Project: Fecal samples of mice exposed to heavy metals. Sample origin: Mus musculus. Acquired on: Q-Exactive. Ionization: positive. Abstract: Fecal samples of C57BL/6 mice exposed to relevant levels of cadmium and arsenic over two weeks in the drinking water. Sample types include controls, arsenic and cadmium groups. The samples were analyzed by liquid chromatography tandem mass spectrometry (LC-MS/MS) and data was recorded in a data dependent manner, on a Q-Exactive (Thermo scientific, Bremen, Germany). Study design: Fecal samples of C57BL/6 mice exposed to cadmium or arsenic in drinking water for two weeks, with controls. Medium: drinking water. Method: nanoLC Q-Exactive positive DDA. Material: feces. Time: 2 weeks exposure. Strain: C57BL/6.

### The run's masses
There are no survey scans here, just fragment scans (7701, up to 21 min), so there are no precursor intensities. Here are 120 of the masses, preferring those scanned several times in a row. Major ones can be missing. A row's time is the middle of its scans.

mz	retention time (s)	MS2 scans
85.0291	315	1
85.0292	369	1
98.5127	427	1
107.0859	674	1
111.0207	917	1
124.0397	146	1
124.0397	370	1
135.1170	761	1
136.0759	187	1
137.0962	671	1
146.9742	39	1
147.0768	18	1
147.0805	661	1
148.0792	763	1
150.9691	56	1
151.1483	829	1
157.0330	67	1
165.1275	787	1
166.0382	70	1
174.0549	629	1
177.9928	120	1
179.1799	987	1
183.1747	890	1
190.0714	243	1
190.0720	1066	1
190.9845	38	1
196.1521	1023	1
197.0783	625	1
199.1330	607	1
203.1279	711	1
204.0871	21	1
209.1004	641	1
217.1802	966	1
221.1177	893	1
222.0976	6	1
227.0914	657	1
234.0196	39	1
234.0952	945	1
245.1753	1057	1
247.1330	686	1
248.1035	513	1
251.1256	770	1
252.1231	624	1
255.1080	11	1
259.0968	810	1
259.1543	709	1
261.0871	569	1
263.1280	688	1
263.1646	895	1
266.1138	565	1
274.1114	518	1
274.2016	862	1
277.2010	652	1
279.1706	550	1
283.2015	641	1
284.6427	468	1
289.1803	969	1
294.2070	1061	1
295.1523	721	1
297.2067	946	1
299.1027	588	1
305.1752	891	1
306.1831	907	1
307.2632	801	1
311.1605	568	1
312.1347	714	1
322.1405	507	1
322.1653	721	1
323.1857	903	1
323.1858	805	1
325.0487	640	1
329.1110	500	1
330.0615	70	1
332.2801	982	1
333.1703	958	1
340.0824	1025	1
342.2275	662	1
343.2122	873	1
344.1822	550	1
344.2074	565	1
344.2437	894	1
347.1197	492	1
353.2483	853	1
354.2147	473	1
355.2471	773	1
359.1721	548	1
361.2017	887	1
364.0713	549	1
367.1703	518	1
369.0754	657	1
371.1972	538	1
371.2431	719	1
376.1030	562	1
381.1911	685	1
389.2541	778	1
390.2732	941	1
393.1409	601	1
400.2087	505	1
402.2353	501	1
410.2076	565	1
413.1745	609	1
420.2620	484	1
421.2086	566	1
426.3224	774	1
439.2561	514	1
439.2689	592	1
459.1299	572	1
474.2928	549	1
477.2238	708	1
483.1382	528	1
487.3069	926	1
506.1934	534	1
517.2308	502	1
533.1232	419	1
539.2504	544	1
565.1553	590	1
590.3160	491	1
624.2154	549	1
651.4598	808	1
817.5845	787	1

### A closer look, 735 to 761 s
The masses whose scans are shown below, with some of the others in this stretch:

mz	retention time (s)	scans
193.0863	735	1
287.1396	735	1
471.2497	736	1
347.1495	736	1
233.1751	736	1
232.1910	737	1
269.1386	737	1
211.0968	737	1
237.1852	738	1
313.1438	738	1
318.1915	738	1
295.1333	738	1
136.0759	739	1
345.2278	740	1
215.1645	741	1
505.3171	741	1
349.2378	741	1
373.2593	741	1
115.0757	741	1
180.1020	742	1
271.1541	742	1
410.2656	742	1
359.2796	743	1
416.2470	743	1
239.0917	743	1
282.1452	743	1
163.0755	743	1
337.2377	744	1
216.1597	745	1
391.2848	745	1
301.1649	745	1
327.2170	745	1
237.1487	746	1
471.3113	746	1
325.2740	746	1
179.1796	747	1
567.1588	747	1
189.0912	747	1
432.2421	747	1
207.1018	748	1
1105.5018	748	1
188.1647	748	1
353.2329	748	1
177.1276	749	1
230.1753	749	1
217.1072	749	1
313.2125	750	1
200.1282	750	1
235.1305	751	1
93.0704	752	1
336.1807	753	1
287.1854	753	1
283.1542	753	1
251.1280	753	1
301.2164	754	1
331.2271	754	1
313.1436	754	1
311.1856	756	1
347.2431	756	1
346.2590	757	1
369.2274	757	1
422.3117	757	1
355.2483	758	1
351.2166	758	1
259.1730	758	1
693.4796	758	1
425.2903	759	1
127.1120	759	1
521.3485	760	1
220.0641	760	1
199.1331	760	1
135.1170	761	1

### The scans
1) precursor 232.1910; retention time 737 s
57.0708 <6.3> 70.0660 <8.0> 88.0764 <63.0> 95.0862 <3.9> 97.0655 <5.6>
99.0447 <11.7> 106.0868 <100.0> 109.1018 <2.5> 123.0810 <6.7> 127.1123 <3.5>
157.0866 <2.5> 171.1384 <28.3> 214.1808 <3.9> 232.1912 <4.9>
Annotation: [M+H]+ of C12H25NO3, probably N,N-bis(2-hydroxyethyl)octanamide, CCCCCCCC(=O)N(CCO)CCO. Confidence 0.77.
Assigned peaks: 57.0708 C4H9+ (*CCCC) | 70.0660 C4H8N+ | 88.0764 C4H10NO+ | 97.0655 C6H9O+ | 99.0447 C5H7O2+ | 106.0868 C4H12NO2+ (*N(CCO)CCO) | 123.0810 C8H11O+ | 171.1384 C10H19O2+ (loss of C2H7NO) | 232.1912 C12H26NO3+ (precursor)
Chance of each structure for C12H25NO3 [M+H]+: N,N-bis(2-hydroxyethyl)octanamide, CCCCCCCC(=O)N(CCO)CCO 0.77 | not listed 0.23

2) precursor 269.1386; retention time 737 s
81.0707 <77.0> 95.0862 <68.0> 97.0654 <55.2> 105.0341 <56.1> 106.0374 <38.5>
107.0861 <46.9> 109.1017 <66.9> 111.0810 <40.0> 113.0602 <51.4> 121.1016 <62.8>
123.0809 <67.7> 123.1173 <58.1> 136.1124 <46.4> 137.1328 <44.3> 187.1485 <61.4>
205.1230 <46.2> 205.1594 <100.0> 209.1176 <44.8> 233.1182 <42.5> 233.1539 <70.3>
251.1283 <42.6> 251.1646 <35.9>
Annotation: The ion is C14H21O5+. Confidence 0.99.
Assigned peaks: 81.0707 C6H9+ | 95.0862 C7H11+ | 97.0654 C6H9O+ | 105.0341 C7H5O+ | 107.0861 C8H11+ | 109.1017 C8H13+ | 111.0810 C7H11O+ | 113.0602 C6H9O2+ | 121.1016 C9H13+ | 123.0809 C8H11O+ | 123.1173 C9H15+ | 137.1328 C10H17+ | 205.1230 C13H17O2+ (loss of CH2O2 + H2O) | 209.1176 C12H17O3+ (loss of C2H4O2) | 233.1182 C14H17O3+ (loss of 2 H2O) | 251.1283 C14H19O4+ (loss of H2O)

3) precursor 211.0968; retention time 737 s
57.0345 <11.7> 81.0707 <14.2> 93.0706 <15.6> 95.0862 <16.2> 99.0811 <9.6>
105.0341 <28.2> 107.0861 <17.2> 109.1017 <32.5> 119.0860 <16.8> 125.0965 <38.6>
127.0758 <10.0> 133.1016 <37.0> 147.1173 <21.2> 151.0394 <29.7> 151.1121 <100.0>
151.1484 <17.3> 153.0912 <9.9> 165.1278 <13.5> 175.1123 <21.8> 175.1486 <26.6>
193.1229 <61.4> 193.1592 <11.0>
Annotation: Likely formula C11H14O4 ([M+H]+, ion C11H15O4+). Confidence 0.87.
Assigned peaks: 57.0345 C3H5O+ | 81.0707 C6H9+ | 93.0706 C7H9+ | 95.0862 C7H11+ | 99.0811 C6H11O+ | 105.0341 C7H5O+ | 107.0861 C8H11+ | 109.1017 C8H13+ | 119.0860 C9H11+ (loss of C2H4O4) | 125.0965 C8H13O+ (loss of C3H2O3) | 127.0758 C7H11O2+ (loss of C4H4O2) | 133.1016 C10H13+ (loss of CH2O4) | 151.0394 C8H7O3+ (loss of C3H8O) | 153.0912 C9H13O2+ (loss of C2H2O2)

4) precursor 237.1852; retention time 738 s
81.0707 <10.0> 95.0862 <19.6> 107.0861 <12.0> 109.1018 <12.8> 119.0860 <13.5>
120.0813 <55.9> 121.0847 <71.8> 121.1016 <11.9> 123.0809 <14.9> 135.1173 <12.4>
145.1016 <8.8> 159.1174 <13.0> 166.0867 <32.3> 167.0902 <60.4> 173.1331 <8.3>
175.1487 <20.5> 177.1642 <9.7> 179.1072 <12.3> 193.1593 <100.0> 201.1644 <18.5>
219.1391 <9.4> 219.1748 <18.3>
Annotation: Neutral losses: H2O to 219.1748, 2 H2O to 201.1644. By mass alone: 135.1173 C10H15+, 121.1016 C9H13+, 119.0860 C9H11+, 109.1018 C8H13+, 107.0861 C8H11+, 95.0862 C7H11+, 81.0707 C6H9+.

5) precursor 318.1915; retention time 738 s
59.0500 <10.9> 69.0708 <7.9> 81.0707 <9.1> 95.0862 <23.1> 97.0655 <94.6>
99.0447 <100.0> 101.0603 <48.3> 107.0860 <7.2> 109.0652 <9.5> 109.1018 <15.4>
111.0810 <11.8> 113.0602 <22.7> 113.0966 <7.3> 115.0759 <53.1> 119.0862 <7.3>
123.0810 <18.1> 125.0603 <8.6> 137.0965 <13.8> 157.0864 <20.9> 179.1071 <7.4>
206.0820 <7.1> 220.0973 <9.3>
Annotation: Likely formula C15H24O6 ([M+NH4]+, ion C15H28NO6+). Confidence 0.88.
Assigned peaks: 59.0500 C3H7O+ | 69.0708 C5H9+ | 81.0707 C6H9+ | 95.0862 C7H11+ | 97.0655 C6H9O+ | 99.0447 C5H7O2+ | 101.0603 C5H9O2+ | 107.0860 C8H11+ | 109.0652 C7H9O+ | 109.1018 C8H13+ | 111.0810 C7H11O+ | 113.0602 C6H9O2+ | 113.0966 C7H13O+ | 115.0759 C6H11O2+ | 119.0862 C9H11+ | 123.0810 C8H11O+ | 125.0603 C7H9O2+ | 137.0965 C9H13O+ | 157.0864 C8H13O3+ | 220.0973 C12H14NO3+
Chance of each structure for C15H24O6 [M+NH4]+: CC=COC1C(C2COC(C)(C)O2)OC2OC(C)(C)OC21 0.11 | not listed 0.89

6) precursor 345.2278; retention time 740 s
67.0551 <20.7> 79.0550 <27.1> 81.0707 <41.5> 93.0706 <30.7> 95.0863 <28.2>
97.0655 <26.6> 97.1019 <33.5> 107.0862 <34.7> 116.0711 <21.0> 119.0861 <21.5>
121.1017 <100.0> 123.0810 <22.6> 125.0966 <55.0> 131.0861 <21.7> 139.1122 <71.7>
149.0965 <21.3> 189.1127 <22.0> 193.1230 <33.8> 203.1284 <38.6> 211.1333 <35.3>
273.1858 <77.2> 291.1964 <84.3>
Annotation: Neutral losses: 3 H2O to 291.1964. By mass alone: 131.0861 C10H11+, 123.0810 C8H11O+, 121.1017 C9H13+, 119.0861 C9H11+, 116.0711 C5H10NO2+, 107.0862 C8H11+, 97.1019 C7H13+, 97.0655 C6H9O+, 95.0863 C7H11+, 93.0706 C7H9+, 81.0707 C6H9+, 79.0550 C6H7+, 67.0551 C5H7+.

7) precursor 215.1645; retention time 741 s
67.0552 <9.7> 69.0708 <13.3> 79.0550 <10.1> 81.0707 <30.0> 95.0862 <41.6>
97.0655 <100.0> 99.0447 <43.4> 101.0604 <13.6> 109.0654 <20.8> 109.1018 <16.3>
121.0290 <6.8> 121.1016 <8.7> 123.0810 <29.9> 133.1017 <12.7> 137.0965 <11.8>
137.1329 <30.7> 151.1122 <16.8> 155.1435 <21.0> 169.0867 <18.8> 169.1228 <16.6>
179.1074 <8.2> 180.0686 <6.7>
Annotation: Likely formula C12H22O3 ([M+H]+, ion C12H23O3+). This scan alone may not settle the call. Confidence 0.91.
Assigned peaks: 67.0552 C5H7+ | 69.0708 C5H9+ | 79.0550 C6H7+ | 81.0707 C6H9+ | 95.0862 C7H11+ | 97.0655 C6H9O+ | 99.0447 C5H7O2+ | 101.0604 C5H9O2+ | 109.0654 C7H9O+ | 109.1018 C8H13+ | 121.1016 C9H13+ | 133.1017 C10H13+ | 137.0965 C9H13O+ | 137.1329 C10H17+ (loss of C2H6O3) | 151.1122 C10H15O+ | 155.1435 C10H19O+ (loss of C2H4O2) | 169.1228 C10H17O2+ (loss of C2H6O)

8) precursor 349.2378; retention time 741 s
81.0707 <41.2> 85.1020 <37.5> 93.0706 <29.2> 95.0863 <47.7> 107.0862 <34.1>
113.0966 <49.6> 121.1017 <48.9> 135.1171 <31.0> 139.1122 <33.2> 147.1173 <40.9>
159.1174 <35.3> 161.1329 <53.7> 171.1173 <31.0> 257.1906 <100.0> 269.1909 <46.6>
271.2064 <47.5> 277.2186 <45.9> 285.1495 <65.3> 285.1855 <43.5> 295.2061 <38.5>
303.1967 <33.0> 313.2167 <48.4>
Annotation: Likely formula C21H32O4 ([M+H]+, ion C21H33O4+). Confidence 0.74.
Assigned peaks: 81.0707 C6H9+ | 85.1020 C6H13+ | 93.0706 C7H9+ | 95.0863 C7H11+ | 107.0862 C8H11+ | 113.0966 C7H13O+ | 121.1017 C9H13+ | 135.1171 C10H15+ | 139.1122 C9H15O+ | 147.1173 C11H15+ | 159.1174 C12H15+ | 161.1329 C12H17+ | 171.1173 C13H15+ | 257.1906 C18H25O+ (loss of C3H8O3) | 269.1909 C19H25O+ | 271.2064 C19H27O+ (loss of C2H6O3) | 277.2186 C18H29O2+ (loss of C3H4O2) | 285.1855 C19H25O2+ | 295.2061 C21H27O+ (loss of 3 H2O) | 303.1967 C19H27O3+ (loss of C2H6O) | 313.2167 C21H29O2+ (loss of 2 H2O)
Chance of each structure for C21H32O4 [M+H]+: Alfadolone, CC12CC(=O)C3C(CCC4CC(O)CCC43C)C1CCC2C(=O)CO 0.26 | CC(=O)C1(O)CCC2C3CCC4CC(O)CCC4(C)C3C(=O)CC21C 0.15 | CC(=O)OC1(O)CCC2(C)C(CCC3C4CCC(=O)C4(C)CCC32)C1 0.04 | not listed 0.55

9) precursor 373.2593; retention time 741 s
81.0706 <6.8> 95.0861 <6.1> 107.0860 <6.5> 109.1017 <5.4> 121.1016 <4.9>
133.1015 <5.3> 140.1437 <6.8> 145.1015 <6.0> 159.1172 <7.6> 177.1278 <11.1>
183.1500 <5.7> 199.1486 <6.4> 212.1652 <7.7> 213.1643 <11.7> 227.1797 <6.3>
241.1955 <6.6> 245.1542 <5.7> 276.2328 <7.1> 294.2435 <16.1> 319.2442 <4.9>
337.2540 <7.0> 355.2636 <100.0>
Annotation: Ion formula probably C20H37O6+. This scan alone may not settle the call. Some main peaks are unassigned, so the spectrum may be mixed.

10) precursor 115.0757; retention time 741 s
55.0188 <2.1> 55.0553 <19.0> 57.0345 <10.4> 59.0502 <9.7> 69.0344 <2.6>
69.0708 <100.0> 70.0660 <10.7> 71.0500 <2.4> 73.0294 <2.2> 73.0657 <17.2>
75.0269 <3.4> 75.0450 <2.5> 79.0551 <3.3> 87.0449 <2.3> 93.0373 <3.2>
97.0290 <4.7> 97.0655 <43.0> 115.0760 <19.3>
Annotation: Neutral losses: H2O to 97.0655, C2H2O to 73.0657, CH2O2 to 69.0708, C2H4O2 to 55.0553. By mass alone: 97.0655 C6H9O+, 73.0657 C4H9O+, 70.0660 C4H8N+, 69.0708 C5H9+, 59.0502 C3H7O+, 57.0345 C3H5O+, 55.0553 C4H7+.

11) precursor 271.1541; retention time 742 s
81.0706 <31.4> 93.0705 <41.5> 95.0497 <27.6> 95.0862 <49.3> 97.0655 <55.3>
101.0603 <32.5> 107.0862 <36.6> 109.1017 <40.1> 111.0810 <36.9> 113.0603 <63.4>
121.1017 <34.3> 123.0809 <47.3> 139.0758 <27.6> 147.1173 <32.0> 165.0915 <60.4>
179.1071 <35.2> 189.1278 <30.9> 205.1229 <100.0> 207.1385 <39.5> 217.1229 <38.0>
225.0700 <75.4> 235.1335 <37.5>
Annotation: Ion formula probably C14H23O5+. Confidence 0.60.
Assigned peaks: 81.0706 C6H9+ | 93.0705 C7H9+ | 95.0497 C6H7O+ | 95.0862 C7H11+ | 97.0655 C6H9O+ | 101.0603 C5H9O2+ | 107.0862 C8H11+ | 109.1017 C8H13+ | 111.0810 C7H11O+ | 113.0603 C6H9O2+ | 121.1017 C9H13+ | 123.0809 C8H11O+ | 139.0758 C8H11O2+ | 147.1173 C11H15+ | 165.0915 C10H13O2+ | 179.1071 C11H15O2+ (loss of C3H8O3) | 189.1278 C13H17O+ | 205.1229 C13H17O2+ | 207.1385 C13H19O2+ (loss of CH2O2 + H2O) | 217.1229 C14H17O2+ (loss of 3 H2O) | 235.1335 C14H19O3+ (loss of 2 H2O)

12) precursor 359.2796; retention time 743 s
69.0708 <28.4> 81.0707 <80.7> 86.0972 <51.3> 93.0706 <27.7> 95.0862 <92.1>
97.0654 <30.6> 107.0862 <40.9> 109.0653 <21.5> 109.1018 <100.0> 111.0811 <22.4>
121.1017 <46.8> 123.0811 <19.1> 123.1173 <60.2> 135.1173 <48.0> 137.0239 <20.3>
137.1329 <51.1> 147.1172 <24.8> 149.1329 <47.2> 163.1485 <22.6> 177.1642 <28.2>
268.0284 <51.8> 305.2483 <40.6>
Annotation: Neutral losses: 3 H2O to 305.2483. By mass alone: 149.1329 C11H17+, 147.1172 C11H15+, 137.1329 C10H17+, 135.1173 C10H15+, 123.1173 C9H15+, 123.0811 C8H11O+, 121.1017 C9H13+, 111.0811 C7H11O+, 109.1018 C8H13+, 109.0653 C7H9O+, 107.0862 C8H11+, 97.0654 C6H9O+, 95.0862 C7H11+, 93.0706 C7H9+, 86.0972 C5H12N+, 81.0707 C6H9+, 69.0708 C5H9+.

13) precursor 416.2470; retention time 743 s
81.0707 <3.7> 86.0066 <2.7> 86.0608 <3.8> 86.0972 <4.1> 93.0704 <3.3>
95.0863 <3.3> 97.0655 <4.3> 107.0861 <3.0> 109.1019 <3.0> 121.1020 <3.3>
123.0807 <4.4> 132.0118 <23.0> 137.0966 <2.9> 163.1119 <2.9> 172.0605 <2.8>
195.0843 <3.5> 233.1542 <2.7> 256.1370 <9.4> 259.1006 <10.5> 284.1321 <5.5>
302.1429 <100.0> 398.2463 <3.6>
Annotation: Candidate ion formulas, none certain: C21H38NO5S+, score 0.80. If right, neutral C21H37NO5S, [M+H]+. If C21H38NO5S+: fragment formulas: 302.1429 C14H24NO4S+, 284.1321 C14H22NO3S+, 259.1006 C12H19O4S+, 256.1370 C13H22NO2S+, 132.0118 C4H6NO2S+, 123.0807 C8H11O+, 97.0655 C6H9O+, 86.0972 C5H12N+.

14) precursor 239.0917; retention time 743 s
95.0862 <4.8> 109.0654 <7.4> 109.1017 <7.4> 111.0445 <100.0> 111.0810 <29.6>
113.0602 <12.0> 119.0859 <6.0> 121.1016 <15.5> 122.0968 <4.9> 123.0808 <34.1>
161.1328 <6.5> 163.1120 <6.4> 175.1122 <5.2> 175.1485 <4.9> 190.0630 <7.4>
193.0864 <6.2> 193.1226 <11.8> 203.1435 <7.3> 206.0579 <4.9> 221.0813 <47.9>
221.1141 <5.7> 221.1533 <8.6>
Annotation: [M+H]+ of C12H14O5; a weak lead is 3,4,5-Trimethoxycinnamic acid, COc1cc(C=CC(=O)O)cc(OC)c1OC or something close to it. Confidence 0.63.
Assigned peaks: 95.0862 C7H11+ | 109.0654 C7H9O+ | 109.1017 C8H13+ | 111.0445 C6H7O2+ | 111.0810 C7H11O+ | 113.0602 C6H9O2+ | 119.0859 C9H11+ | 121.1016 C9H13+ | 123.0808 C8H11O+ | 193.0864 C11H13O3+ (loss of CH2O2) | 221.0813 C12H13O4+ (loss of H2O)
Chance of each structure for C12H14O5 [M+H]+: 3,4,5-Trimethoxycinnamic acid, COc1cc(C=CC(=O)O)cc(OC)c1OC 0.19 | not listed 0.81

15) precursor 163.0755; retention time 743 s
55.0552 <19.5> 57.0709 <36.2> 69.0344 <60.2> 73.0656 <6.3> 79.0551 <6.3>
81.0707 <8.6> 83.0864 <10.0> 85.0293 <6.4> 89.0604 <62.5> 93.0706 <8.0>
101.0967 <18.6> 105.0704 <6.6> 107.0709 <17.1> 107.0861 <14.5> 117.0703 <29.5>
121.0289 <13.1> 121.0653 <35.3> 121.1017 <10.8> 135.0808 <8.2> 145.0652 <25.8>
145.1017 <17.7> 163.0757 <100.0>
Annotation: The ion is C10H11O2+. Confidence 1.00.
Assigned peaks: 55.0552 C4H7+ | 69.0344 C4H5O+ (loss of C6H6O) | 79.0551 C6H7+ (loss of C4H4O2) | 81.0707 C6H9+ (loss of C4H2O2) | 85.0293 C4H5O2+ (loss of C6H6) | 93.0706 C7H9+ (loss of C3H2O2) | 105.0704 C8H9+ (loss of C2H2O2) | 107.0861 C8H11+ (loss of C2O2) | 117.0703 C9H9+ (loss of CH2O2) | 121.0289 C7H5O2+ (loss of C3H6) | 121.0653 C8H9O+ (loss of C2H2O) | 135.0808 C9H11O+ (loss of CO) | 145.0652 C10H9O+ (loss of H2O) | 163.0757 C10H11O2+ (precursor)

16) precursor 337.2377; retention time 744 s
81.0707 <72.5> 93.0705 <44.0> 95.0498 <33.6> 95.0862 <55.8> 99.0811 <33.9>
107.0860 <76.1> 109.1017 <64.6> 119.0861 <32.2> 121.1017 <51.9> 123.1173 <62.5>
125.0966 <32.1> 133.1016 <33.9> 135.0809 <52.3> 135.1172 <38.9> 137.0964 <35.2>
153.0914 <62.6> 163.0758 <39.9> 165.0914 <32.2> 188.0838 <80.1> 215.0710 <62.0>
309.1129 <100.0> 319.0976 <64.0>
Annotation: Likely formula C20H32O4 ([M+H]+, ion C20H33O4+). Confidence 0.85.
Assigned peaks: 81.0707 C6H9+ | 93.0705 C7H9+ | 95.0498 C6H7O+ | 95.0862 C7H11+ | 99.0811 C6H11O+ | 107.0860 C8H11+ | 109.1017 C8H13+ | 119.0861 C9H11+ | 121.1017 C9H13+ | 123.1173 C9H15+ | 125.0966 C8H13O+ | 133.1016 C10H13+ | 135.0809 C9H11O+ | 135.1172 C10H15+ | 137.0964 C9H13O+ | 153.0914 C9H13O2+ | 163.0758 C10H11O2+ | 165.0914 C10H13O2+

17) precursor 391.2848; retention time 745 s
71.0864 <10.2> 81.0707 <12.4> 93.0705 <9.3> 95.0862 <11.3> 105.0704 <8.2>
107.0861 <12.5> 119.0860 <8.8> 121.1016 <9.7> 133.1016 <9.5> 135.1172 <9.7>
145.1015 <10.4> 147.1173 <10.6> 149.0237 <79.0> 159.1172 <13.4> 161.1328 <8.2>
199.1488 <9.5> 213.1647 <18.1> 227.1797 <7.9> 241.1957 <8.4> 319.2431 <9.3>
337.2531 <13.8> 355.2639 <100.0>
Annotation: Likely 12-Ketolithocholic acid, CC(CCC(=O)O)C1CCC2C3CCC4CC(O)CCC4(C)C3CC(=O)C12C or a close isomer (C24H38O4, [M+H]+). Confidence 0.74.
Assigned peaks: 71.0864 C5H11+ | 81.0707 C6H9+ | 93.0705 C7H9+ | 95.0862 C7H11+ | 105.0704 C8H9+ | 107.0861 C8H11+ | 119.0860 C9H11+ | 121.1016 C9H13+ | 133.1016 C10H13+ | 135.1172 C10H15+ | 145.1015 C11H13+ | 147.1173 C11H15+ | 149.0237 C8H5O3+ | 159.1172 C12H15+ | 161.1328 C12H17+ | 199.1488 C15H19+ | 213.1647 C16H21+ | 227.1797 C17H23+ | 241.1957 C18H25+ | 319.2431 C24H31+ | 337.2531 C24H33O+ (loss of 3 H2O) | 355.2639 C24H35O2+ (loss of 2 H2O)
Chance of each structure for C24H38O4 [M+H]+: 12-Ketolithocholic acid, CC(CCC(=O)O)C1CCC2C3CCC4CC(O)CCC4(C)C3CC(=O)C12C 0.28 | 3beta-Hydroxy-11-oxo-5beta-cholan-24-oic Acid, CC(CCC(=O)O)C1CCC2C3CCC4CC(O)CCC4(C)C3C(=O)CC12C 0.12 | 3alpha,7beta-Dihydroxy-5beta-chol-22-en-24-oic Acid, CC(C=CC(=O)O)C1CCC2C3C(O)CC4CC(O)CCC4(C)C3CCC12C 0.06 | 7beta-Hydroxy-12-oxo-5beta-cholan-24-oic Acid, CC(CCC(=O)O)C1CCC2C3C(O)CC4CCCCC4(C)C3CC(=O)C12C 0.05 | not listed 0.49

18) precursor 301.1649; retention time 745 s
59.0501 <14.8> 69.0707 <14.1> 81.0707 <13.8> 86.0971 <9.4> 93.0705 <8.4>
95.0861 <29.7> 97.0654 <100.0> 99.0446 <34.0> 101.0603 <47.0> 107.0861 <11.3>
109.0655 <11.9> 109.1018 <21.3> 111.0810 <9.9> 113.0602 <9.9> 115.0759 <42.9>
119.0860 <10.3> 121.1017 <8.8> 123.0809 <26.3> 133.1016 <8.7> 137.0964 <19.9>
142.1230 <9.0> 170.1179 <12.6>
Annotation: Ion formula probably C15H25O6+. Confidence 0.77.
Assigned peaks: 59.0501 C3H7O+ | 69.0707 C5H9+ | 81.0707 C6H9+ | 93.0705 C7H9+ | 95.0861 C7H11+ | 97.0654 C6H9O+ | 99.0446 C5H7O2+ | 101.0603 C5H9O2+ | 107.0861 C8H11+ | 109.0655 C7H9O+ | 109.1018 C8H13+ | 111.0810 C7H11O+ | 113.0602 C6H9O2+ | 115.0759 C6H11O2+ | 119.0860 C9H11+ | 121.1017 C9H13+ | 123.0809 C8H11O+ | 133.1016 C10H13+ | 137.0964 C9H13O+

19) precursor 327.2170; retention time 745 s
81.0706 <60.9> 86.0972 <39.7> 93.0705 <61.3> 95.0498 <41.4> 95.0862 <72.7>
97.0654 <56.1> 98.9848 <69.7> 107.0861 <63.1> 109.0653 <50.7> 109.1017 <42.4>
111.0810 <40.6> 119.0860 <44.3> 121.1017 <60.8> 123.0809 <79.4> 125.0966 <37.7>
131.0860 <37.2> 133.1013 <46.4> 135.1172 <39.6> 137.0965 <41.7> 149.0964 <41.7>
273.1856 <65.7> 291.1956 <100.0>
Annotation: Neutral losses: 2 H2O to 291.1956, 3 H2O to 273.1856. By mass alone: 135.1172 C10H15+, 133.1013 C10H13+, 121.1017 C9H13+, 119.0860 C9H11+, 111.0810 C7H11O+, 109.1017 C8H13+, 107.0861 C8H11+, 97.0654 C6H9O+, 95.0862 C7H11+, 95.0498 C6H7O+, 93.0705 C7H9+, 86.0972 C5H12N+, 81.0706 C6H9+.

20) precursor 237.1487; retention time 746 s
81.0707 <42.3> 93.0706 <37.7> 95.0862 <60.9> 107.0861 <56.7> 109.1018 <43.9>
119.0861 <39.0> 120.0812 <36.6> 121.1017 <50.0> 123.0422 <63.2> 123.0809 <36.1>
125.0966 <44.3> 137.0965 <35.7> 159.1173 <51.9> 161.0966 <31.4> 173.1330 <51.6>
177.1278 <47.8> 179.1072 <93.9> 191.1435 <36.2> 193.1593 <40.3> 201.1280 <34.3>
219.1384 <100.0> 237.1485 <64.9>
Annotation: Neutral losses: H2O to 219.1384, CO2 to 193.1593, C2H4O2 to 177.1278, CH2O2 + H2O to 173.1330. By mass alone: 173.1330 C13H17+, 159.1173 C12H15+, 121.1017 C9H13+, 119.0861 C9H11+, 109.1018 C8H13+, 107.0861 C8H11+, 95.0862 C7H11+, 93.0706 C7H9+, 81.0707 C6H9+.

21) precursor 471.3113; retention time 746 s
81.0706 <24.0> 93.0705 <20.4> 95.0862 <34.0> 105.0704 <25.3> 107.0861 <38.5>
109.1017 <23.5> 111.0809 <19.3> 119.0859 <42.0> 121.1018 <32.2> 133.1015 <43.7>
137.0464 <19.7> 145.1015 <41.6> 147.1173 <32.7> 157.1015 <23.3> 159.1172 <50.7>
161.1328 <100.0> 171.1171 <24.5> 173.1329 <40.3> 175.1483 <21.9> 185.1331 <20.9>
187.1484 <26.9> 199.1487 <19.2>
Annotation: By mass alone: 173.1329 C13H17+, 171.1171 C13H15+, 161.1328 C12H17+, 159.1172 C12H15+, 157.1015 C12H13+, 147.1173 C11H15+, 145.1015 C11H13+, 133.1015 C10H13+, 121.1018 C9H13+, 119.0859 C9H11+, 109.1017 C8H13+, 107.0861 C8H11+, 105.0704 C8H9+, 95.0862 C7H11+, 93.0705 C7H9+, 81.0706 C6H9+.

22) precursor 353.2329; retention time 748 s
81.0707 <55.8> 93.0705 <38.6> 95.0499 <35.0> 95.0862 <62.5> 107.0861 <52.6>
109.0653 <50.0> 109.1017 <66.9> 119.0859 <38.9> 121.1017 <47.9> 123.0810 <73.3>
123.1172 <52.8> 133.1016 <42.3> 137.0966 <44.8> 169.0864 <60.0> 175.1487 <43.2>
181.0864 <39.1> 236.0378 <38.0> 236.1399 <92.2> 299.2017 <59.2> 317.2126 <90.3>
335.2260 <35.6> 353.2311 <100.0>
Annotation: Neutral losses: 2 H2O to 317.2126, 3 H2O to 299.2017. By mass alone: 133.1016 C10H13+, 123.1172 C9H15+, 121.1017 C9H13+, 119.0859 C9H11+, 109.1017 C8H13+, 109.0653 C7H9O+, 107.0861 C8H11+, 95.0862 C7H11+, 95.0499 C6H7O+, 93.0705 C7H9+, 81.0707 C6H9+.

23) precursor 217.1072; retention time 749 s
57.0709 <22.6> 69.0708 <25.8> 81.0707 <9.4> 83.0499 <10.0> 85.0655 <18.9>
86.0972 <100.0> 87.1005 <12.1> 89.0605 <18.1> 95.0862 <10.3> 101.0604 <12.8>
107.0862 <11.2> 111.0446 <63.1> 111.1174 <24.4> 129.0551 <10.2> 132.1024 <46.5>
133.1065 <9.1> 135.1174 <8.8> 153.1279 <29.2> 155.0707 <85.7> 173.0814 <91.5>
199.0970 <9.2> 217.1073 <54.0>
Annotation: Neutral losses: C5H8O4 to 85.0655. By mass alone: 111.1174 C8H15+, 111.0446 C6H7O2+, 107.0862 C8H11+, 101.0604 C5H9O2+, 95.0862 C7H11+, 89.0605 C4H9O2+, 86.0972 C5H12N+, 85.0655 C5H9O+, 83.0499 C5H7O+, 81.0707 C6H9+, 69.0708 C5H9+, 57.0709 C4H9+. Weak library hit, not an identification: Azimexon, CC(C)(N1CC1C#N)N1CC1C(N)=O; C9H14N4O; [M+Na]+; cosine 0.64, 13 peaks.

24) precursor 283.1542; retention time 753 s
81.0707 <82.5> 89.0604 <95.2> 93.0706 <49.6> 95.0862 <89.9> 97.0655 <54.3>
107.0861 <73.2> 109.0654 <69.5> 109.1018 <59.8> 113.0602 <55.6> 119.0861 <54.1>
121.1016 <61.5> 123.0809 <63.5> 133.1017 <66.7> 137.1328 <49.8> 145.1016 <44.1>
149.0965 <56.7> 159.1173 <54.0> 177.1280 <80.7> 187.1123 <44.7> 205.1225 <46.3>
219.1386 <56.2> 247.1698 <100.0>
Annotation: Likely formula C15H22O5 ([M+H]+, ion C15H23O5+). Confidence 0.97.
Assigned peaks: 81.0707 C6H9+ | 89.0604 C4H9O2+ | 93.0706 C7H9+ | 95.0862 C7H11+ | 97.0655 C6H9O+ | 107.0861 C8H11+ | 109.0654 C7H9O+ | 109.1018 C8H13+ | 113.0602 C6H9O2+ | 119.0861 C9H11+ | 121.1016 C9H13+ | 123.0809 C8H11O+ | 133.1017 C10H13+ | 137.1328 C10H17+ | 145.1016 C11H13+ | 149.0965 C10H13O+ | 159.1173 C12H15+ | 177.1280 C12H17O+ | 187.1123 C13H15O+ | 205.1225 C13H17O2+ (loss of C2H6O3) | 219.1386 C14H19O2+ (loss of CH2O2 + H2O)
Chance of each structure for C15H22O5 [M+H]+: artemisinin, CC1CCC2C(C)C(=O)OC3OC4(C)CCC1C32OO4 0.07 | CC1C2(O)CC34CC(=O)OC3(CC(O)C4C)C1(C)CO2 0.04 | CC1CCC2C(C)C(=O)OC3OC4CC1C32OC4(C)O 0.04 | CCC12CCC3C(C)CCC4CC(=O)OC(O1)C43OO2 0.03 | not listed 0.82

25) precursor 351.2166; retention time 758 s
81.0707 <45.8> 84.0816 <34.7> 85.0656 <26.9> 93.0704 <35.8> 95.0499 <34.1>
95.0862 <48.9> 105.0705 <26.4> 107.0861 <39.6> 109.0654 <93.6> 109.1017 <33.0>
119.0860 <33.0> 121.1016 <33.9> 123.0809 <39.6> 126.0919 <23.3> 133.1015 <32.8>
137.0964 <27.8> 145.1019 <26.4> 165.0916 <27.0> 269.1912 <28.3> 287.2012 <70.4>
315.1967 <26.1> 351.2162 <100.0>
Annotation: Neutral losses: 2 H2O to 315.1967, CH2O2 + H2O to 287.2012. By mass alone: 145.1019 C11H13+, 133.1015 C10H13+, 121.1016 C9H13+, 119.0860 C9H11+, 109.1017 C8H13+, 109.0654 C7H9O+, 107.0861 C8H11+, 105.0705 C8H9+, 95.0862 C7H11+, 95.0499 C6H7O+, 93.0704 C7H9+, 85.0656 C5H9O+, 84.0816 C5H10N+, 81.0707 C6H9+.

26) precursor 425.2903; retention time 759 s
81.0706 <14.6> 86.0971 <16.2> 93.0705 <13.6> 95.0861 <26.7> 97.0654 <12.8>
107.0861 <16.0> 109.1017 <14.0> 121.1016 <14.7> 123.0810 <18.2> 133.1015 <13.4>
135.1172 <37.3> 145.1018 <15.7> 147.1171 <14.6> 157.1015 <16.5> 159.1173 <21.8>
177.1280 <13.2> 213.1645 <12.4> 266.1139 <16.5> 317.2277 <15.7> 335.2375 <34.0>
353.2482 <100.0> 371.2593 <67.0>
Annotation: Neutral losses: 3 H2O to 371.2593. By mass alone: 159.1173 C12H15+, 157.1015 C12H13+, 147.1171 C11H15+, 145.1018 C11H13+, 135.1172 C10H15+, 133.1015 C10H13+, 121.1016 C9H13+, 109.1017 C8H13+, 107.0861 C8H11+, 97.0654 C6H9O+, 95.0861 C7H11+, 93.0705 C7H9+, 86.0971 C5H12N+, 81.0706 C6H9+.

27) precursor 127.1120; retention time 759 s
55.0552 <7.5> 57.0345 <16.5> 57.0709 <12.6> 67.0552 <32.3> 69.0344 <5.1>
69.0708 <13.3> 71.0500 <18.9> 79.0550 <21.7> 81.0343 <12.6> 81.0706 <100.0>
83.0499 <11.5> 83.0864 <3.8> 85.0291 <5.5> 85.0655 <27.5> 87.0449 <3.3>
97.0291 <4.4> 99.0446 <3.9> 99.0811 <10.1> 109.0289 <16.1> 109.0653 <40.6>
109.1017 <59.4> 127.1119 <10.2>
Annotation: Likely formula C8H14O ([M+H]+, ion C8H15O+). Confidence 0.85.
Assigned peaks: 55.0552 C4H7+ (loss of C4H8O) | 57.0345 C3H5O+ (loss of C5H10) | 57.0709 C4H9+ (loss of C4H6O) | 67.0552 C5H7+ (loss of C3H8O) | 69.0344 C4H5O+ (loss of C4H10) | 69.0708 C5H9+ (loss of C3H6O) | 71.0500 C4H7O+ (loss of C4H8) | 79.0550 C6H7+ | 81.0706 C6H9+ (loss of C2H6O) | 83.0499 C5H7O+ (loss of C3H8) | 85.0655 C5H9O+ (loss of C3H6) | 99.0811 C6H11O+ (loss of C2H4) | 109.1017 C8H13+ (loss of H2O) | 127.1119 C8H15O+ (precursor)

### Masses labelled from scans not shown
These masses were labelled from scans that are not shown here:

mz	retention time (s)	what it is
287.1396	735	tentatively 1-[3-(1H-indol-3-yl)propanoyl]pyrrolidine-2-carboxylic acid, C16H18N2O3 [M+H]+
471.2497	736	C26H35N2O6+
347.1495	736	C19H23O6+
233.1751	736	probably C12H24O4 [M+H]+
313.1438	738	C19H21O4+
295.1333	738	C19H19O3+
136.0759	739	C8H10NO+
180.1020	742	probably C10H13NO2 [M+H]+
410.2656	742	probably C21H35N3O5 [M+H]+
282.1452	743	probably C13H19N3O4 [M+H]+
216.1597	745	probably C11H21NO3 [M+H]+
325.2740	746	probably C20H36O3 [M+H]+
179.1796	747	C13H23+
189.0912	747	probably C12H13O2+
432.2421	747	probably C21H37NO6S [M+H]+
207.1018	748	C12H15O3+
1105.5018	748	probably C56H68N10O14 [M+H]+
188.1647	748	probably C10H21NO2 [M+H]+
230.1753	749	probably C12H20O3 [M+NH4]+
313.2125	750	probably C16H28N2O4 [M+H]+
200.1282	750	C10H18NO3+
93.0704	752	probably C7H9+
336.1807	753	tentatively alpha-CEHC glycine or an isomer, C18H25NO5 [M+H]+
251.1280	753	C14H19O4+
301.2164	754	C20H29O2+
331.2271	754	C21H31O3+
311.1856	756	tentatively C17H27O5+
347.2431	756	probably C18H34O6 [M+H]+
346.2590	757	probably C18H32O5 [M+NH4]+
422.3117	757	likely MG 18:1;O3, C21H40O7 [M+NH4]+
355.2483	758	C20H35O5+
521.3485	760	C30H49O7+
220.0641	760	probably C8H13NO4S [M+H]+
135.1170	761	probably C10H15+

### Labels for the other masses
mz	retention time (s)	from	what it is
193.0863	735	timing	probably [M+H-H2O]+ of the molecule that gives 211.0968 (C11H14O4)
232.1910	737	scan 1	likely N,N-bis(2-hydroxyethyl)octanamide, C12H25NO3 [M+H]+, usually a lab contaminant
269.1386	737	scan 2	C14H21O5+
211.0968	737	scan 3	probably C11H14O4 [M+H]+
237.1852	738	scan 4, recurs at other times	unlabelled (perhaps background, or a peak's tail)
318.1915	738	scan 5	probably C15H24O6 [M+NH4]+
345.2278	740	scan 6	unlabelled
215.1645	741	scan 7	probably C12H22O3 [M+H]+
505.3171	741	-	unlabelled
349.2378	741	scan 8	probably C21H32O4 [M+H]+
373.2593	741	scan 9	tentatively C20H37O6+ (the spectrum may be mixed)
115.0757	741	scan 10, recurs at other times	unlabelled (perhaps background, or a peak's tail)
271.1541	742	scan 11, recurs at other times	tentatively C14H23O5+ (perhaps background, or a peak's tail)
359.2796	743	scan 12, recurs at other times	unlabelled (perhaps background, or a peak's tail)
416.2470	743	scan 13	unlabelled
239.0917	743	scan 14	tentatively 3,4,5-Trimethoxycinnamic acid or an isomer, C12H14O5 [M+H]+
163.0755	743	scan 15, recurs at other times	C10H11O2+ (perhaps background, or a peak's tail)
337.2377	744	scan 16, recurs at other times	probably C20H32O4 [M+H]+ (perhaps background, or a peak's tail)
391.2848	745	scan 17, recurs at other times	likely 12-Ketolithocholic acid or an isomer, C24H38O4 [M+H]+ (perhaps background, or a peak's tail)
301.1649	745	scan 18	tentatively C15H25O6+
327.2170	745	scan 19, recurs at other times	unlabelled (perhaps background, or a peak's tail)
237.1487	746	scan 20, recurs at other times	unlabelled (perhaps background, or a peak's tail)
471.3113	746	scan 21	unlabelled
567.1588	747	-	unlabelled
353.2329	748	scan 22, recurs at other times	unlabelled (perhaps background, or a peak's tail)
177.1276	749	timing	probably [M+H-2H2O]+ of the molecule that gives 230.1753 (C12H20O3)
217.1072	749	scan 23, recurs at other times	unlabelled (perhaps background, or a peak's tail)
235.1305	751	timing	probably [M+Na]+ of the molecule that gives 230.1753 (C12H20O3)
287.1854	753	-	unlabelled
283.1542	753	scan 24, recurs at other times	probably C15H22O5 [M+H]+ (perhaps background, or a peak's tail)
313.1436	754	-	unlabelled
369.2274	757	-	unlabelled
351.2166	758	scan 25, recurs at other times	unlabelled (perhaps background, or a peak's tail)
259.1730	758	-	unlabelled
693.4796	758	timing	probably [2M+H]+ of the molecule that gives 347.2431 (C18H34O6)
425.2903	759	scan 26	unlabelled
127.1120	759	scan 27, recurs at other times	probably C8H14O [M+H]+ (perhaps background, or a peak's tail)
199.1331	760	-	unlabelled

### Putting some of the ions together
- At 737 s, 2 masses probably come from one molecule, C11H14O4: 211.0968 [M+H]+ and 193.0863 [M+H-H2O]+.
- At 749 s, 3 masses probably come from one molecule, C12H20O3: 230.1753 [M+NH4]+, 235.1305 [M+Na]+ and 177.1276 [M+H-2H2O]+.
- At 756 s, 2 masses probably come from one molecule, C18H34O6: 347.2431 [M+H]+ and 693.4796 [2M+H]+.